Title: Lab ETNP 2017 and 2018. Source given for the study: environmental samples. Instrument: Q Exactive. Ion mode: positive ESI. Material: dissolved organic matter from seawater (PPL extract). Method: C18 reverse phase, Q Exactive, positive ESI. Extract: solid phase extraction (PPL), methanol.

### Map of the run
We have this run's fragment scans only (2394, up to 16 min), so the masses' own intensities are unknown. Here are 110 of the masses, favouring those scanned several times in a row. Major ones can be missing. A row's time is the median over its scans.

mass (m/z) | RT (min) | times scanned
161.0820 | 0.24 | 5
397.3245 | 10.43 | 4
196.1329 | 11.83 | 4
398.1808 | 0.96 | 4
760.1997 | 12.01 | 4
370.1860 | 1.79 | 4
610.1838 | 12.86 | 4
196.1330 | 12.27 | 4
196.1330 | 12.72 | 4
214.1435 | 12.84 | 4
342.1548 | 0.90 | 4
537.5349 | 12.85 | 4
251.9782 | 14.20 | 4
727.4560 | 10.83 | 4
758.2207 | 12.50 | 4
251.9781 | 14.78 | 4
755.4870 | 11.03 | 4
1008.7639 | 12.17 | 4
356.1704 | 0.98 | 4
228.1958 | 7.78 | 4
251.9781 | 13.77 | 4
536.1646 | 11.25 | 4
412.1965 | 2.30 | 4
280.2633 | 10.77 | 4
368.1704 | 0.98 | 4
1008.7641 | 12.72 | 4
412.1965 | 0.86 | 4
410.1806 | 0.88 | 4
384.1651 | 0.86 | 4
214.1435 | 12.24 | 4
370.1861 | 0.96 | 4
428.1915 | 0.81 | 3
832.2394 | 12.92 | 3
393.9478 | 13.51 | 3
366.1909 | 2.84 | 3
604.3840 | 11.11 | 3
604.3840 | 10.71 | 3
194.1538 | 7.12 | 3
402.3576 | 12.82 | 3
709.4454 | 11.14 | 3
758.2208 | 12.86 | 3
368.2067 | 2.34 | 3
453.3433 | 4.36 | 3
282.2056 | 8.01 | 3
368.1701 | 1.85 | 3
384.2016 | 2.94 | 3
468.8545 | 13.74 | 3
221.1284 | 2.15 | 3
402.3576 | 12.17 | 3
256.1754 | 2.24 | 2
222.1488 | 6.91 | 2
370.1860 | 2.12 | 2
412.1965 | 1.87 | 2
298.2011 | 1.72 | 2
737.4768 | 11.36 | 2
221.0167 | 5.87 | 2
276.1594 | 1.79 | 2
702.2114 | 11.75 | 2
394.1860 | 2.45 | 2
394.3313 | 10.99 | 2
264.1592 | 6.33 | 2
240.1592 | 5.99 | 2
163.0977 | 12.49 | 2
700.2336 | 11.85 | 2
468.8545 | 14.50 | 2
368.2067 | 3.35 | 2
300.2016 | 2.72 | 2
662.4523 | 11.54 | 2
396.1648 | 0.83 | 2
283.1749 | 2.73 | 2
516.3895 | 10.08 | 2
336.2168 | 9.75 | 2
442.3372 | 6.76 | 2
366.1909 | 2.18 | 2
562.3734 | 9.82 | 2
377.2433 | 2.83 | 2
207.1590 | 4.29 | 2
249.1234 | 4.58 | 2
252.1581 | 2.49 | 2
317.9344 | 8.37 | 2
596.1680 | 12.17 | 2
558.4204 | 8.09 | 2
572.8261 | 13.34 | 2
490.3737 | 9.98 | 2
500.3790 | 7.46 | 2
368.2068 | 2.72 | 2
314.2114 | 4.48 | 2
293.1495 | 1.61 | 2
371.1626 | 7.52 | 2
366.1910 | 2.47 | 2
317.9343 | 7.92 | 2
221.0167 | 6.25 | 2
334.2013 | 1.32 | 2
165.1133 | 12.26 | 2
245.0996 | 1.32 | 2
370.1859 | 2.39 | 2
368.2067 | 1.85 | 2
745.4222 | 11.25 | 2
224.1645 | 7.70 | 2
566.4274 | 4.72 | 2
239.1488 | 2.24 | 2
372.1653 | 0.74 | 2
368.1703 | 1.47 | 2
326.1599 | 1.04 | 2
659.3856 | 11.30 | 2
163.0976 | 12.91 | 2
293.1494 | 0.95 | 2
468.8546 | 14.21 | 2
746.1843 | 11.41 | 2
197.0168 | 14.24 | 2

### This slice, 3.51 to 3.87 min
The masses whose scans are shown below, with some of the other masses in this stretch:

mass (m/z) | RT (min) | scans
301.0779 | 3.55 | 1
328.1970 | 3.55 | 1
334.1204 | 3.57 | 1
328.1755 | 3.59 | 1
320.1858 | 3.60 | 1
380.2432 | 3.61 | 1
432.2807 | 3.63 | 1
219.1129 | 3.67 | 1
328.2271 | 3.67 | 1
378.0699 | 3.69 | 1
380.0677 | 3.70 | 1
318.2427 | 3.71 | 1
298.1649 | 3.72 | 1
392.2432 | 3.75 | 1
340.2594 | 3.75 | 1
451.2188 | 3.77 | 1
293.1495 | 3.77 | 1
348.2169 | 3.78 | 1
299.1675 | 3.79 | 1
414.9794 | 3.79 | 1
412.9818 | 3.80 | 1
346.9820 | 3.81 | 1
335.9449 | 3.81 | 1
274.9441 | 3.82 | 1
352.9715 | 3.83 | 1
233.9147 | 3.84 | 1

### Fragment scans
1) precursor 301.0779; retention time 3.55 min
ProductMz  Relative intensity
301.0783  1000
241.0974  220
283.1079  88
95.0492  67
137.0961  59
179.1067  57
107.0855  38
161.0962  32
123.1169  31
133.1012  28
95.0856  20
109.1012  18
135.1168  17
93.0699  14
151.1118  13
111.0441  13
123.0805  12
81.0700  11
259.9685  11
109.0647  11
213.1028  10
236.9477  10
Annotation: Fragments with one fitting formula: 137.0961 C9H13O+, 107.0855 C8H11+, 95.0856 C7H11+, 95.0492 C6H7O+, 93.0699 C7H9+.

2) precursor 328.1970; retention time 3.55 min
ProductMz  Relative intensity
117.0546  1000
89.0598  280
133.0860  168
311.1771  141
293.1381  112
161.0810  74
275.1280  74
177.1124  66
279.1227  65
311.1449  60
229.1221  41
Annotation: [M+NH4]+ of C13H26O8; a weak lead is COC(=O)COCCOCCOCCOCCOCCO or something close to it. Confidence 0.52.
Chance of each structure for C13H26O8 [M+NH4]+: COC(=O)COCCOCCOCCOCCOCCO (0.23); something else (0.77)

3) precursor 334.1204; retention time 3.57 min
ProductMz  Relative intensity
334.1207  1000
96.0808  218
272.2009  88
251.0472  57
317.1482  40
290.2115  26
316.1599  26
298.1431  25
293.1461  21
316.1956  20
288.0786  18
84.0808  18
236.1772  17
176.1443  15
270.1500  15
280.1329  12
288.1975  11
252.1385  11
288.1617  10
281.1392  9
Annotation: Losses from the precursor: HCl to 298.1431. Fragments with one fitting formula: 96.0808 C6H10N+, 84.0808 C5H10N+.

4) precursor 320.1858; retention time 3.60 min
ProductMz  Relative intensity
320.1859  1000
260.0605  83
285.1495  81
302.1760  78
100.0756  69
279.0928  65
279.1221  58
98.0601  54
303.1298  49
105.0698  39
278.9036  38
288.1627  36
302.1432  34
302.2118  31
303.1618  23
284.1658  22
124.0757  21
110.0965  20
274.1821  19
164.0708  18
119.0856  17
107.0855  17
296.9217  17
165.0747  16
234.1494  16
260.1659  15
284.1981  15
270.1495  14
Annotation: Best ion formula, uncertain: C18H26NO4+.

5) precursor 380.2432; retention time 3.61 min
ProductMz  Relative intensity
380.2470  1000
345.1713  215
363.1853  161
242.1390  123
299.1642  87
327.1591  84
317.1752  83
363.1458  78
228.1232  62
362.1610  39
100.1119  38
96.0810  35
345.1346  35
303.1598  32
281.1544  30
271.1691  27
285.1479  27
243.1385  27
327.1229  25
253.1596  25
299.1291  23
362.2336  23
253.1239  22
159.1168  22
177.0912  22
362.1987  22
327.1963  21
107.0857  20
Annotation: Losses from the precursor: H2O to 362.2336. Fragments with one fitting formula: 159.1168 C12H15+, 107.0857 C8H11+, 100.1119 C6H14N+, 96.0810 C6H10N+.

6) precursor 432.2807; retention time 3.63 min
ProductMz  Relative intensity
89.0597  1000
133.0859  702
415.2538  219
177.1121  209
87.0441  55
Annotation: Fragments: 415.2538 C18H39O10+, 177.1121 C8H17O4+, 133.0859 C6H13O3+, 89.0597 C4H9O2+. [M+NH4]+ of C18H38O10, probably Nonaethylene glycol, OCCOCCOCCOCCOCCOCCOCCOCCOCCO. Confidence 0.88. Class: Organooxygen compounds.
Chance of each structure for C18H38O10 [M+NH4]+: Nonaethylene glycol, OCCOCCOCCOCCOCCOCCOCCOCCOCCO (0.88); something else (0.12)

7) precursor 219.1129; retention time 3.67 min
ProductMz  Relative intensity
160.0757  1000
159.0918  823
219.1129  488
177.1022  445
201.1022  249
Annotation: Fragments: 177.1022 C10H13N2O+, 160.0757 C10H10NO+, 159.0918 C10H11N2+. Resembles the [M+H]+ spectrum of C5:0 Serotonin (CCCCC(=O)NCCc1c[nH]c2ccc(O)cc12, m/z 261.1598); the precursor differs by -C3H6. Ion C12H15N2O2+, neutral C12H14N2O2. The formula is firmer than the structure.

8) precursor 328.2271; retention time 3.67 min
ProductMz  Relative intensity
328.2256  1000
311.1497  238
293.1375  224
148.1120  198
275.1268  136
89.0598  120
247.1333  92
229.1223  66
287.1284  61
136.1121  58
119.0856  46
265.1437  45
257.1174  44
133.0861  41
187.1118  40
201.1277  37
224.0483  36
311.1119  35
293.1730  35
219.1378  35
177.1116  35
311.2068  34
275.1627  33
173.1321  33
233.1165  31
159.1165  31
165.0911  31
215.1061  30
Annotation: Best ion formula, uncertain: C21H30NO2+. This spectrum alone may not be enough to confirm it.

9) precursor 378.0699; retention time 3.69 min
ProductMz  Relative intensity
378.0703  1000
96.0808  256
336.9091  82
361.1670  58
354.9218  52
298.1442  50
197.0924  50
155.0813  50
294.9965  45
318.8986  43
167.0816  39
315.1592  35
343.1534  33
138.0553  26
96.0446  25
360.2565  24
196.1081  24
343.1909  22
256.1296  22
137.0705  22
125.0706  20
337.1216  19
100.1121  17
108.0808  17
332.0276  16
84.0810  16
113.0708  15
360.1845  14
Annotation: Fragments with one fitting formula: 167.0816 C8H11N2O2+, 155.0813 C7H11N2O2+, 138.0553 C7H8NO2+, 96.0808 C6H10N+, 96.0446 C5H6NO+.

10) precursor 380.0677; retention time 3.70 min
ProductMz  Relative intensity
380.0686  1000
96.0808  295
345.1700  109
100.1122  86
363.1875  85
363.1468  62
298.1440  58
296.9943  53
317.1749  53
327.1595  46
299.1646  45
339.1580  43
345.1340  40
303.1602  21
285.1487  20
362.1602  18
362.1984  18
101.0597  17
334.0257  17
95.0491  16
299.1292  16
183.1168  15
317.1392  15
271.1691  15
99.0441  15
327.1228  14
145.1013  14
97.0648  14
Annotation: Fragments with one fitting formula: 101.0597 C5H9O2+, 100.1122 C6H14N+, 96.0808 C6H10N+, 95.0491 C6H7O+.

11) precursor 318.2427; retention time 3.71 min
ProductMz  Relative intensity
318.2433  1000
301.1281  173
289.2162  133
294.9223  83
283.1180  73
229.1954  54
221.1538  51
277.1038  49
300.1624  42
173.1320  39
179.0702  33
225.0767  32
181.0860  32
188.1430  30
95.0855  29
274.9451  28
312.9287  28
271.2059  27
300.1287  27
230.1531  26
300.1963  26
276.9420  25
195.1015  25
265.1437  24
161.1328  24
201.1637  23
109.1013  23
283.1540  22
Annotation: Fragments: 289.2162 C19H29O2+, 229.1954 C17H25+, 221.1538 C14H21O2+, 173.1320 C13H17+. Best ion formula, uncertain: C20H32NO2+.

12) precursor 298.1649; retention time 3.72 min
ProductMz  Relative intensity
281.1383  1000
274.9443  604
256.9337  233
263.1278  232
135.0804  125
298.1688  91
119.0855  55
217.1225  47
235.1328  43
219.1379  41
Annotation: Peaks explained: 281.1383 C15H21O5+, 263.1278 C15H19O4+, 135.0804 C9H11O+, 119.0855 C9H11+. Ion C15H24NO5+, likely [M+NH4]+ of C15H20O5; structure open. Confidence 0.96.

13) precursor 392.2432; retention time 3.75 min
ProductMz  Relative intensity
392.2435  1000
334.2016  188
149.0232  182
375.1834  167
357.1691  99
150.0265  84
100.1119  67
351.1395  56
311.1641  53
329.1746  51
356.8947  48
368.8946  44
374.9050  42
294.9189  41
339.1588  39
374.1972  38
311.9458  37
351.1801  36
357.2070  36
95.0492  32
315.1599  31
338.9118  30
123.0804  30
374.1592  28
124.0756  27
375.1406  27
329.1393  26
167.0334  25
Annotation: Assigned ions: 357.2070 C22H29O4+, 334.2016 C19H28NO4+, 329.1746 C20H25O4+, 311.1641 C20H23O3+, 149.0232 C8H5O3+, 100.1119 C6H14N+. Best ion formula, uncertain: C22H34NO5+. Confidence 0.81.

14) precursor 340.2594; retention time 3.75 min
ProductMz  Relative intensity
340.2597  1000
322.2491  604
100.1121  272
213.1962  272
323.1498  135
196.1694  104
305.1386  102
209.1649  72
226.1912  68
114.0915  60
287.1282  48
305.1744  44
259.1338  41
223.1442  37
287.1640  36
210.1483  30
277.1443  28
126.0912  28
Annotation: Peaks explained: 322.2491 C18H32N3O2+, 100.1121 C6H14N+. Ion C18H34N3O3+, likely [M+H]+ of C18H33N3O3; structure open. Confidence 0.84.
Chance of each structure for C18H33N3O3 [M+H]+: O=C1CCCCCNC(=O)CCCCC(=O)NCCCCCCN1 (in silico) (0.08); O=C1CCCCCNC(=O)CCCCCNC(=O)CCCCCN1 (0.03); something else (0.89)

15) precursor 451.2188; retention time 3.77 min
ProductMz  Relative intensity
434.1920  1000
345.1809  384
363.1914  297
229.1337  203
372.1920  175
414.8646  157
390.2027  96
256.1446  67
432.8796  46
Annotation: Fragments: 434.1920 C21H28N3O7+, 345.1809 C19H25N2O4+. Best ion formula, uncertain: C21H31N4O7+. Confidence 0.55.

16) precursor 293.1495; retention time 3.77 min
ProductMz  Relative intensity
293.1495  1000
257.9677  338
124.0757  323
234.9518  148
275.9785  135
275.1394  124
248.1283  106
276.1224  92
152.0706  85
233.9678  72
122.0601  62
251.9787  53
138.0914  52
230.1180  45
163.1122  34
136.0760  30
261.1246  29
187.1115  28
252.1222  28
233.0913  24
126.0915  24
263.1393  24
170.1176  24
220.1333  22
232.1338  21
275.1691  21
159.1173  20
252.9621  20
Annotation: Peaks explained: 275.1394 C15H19N2O3+, 248.1283 C14H18NO3+, 124.0757 C7H10NO+. Best ion formula, uncertain: C15H21N2O4+. Confidence 0.64.

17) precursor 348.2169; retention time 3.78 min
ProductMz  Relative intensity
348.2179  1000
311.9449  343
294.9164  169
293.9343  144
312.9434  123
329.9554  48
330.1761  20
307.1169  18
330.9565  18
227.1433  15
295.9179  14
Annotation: Best ion formula, uncertain: C20H30NO4+. Another ion of the same compound would help confirm this.

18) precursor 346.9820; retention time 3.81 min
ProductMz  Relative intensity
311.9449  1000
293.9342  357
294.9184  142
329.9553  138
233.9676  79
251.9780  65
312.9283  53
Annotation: Likely inorganic or metal-containing ion. Confidence 0.80.

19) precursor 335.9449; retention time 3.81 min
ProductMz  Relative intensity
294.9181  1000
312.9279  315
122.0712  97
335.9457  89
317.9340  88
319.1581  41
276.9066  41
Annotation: Likely inorganic or metal-containing ion. Confidence 0.80.

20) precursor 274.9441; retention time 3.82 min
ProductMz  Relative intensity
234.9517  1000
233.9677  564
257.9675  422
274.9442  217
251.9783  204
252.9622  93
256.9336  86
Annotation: Likely inorganic or metal-containing ion. Confidence 0.80.

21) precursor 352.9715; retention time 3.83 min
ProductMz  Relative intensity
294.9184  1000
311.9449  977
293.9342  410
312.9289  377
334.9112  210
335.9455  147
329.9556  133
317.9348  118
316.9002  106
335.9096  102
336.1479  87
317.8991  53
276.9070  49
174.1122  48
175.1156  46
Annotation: Likely inorganic or metal-containing ion. Confidence 0.80.

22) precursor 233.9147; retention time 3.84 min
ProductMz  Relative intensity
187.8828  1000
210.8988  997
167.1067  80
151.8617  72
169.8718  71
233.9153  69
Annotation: Likely inorganic or metal-containing ion. Confidence 0.80.

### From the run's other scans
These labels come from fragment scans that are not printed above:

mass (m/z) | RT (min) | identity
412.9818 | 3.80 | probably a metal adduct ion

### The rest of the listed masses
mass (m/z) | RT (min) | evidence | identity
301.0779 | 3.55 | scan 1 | not assigned
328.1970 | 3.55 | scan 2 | tentatively COC(=O)COCCOCCOCCOCCOCCO or an isomer, C13H26O8 [M+NH4]+, usually a lab contaminant
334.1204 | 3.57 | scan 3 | not assigned
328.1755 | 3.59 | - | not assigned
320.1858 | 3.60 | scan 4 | tentatively C18H26NO4+
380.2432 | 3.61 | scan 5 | not assigned
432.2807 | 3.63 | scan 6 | likely Nonaethylene glycol, C18H38O10 [M+NH4]+, usually a lab contaminant
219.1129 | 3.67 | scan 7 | probably C12H14N2O2 [M+H]+
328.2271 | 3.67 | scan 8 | tentatively C21H30NO2+
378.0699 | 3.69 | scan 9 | not assigned
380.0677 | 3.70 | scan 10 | not assigned
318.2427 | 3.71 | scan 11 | tentatively C20H32NO2+
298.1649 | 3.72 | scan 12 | probably C15H20O5 [M+NH4]+
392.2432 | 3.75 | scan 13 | tentatively C22H34NO5+
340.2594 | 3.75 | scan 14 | probably C18H33N3O3 [M+H]+
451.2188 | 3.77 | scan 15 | tentatively C21H31N4O7+
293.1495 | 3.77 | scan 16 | tentatively C15H21N2O4+
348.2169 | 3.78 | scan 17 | tentatively C20H30NO4+
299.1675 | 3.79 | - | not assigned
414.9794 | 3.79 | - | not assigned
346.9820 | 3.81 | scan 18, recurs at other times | probably an inorganic or metal-containing ion (perhaps background, or a peak's tail)
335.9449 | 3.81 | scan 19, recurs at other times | probably an inorganic or metal-containing ion (perhaps background, or a peak's tail)
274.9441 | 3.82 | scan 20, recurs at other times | probably an inorganic or metal-containing ion (perhaps background, or a peak's tail)
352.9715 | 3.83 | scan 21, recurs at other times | probably an inorganic or metal-containing ion (perhaps background, or a peak's tail)
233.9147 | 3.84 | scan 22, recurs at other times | probably an inorganic or metal-containing ion (perhaps background, or a peak's tail)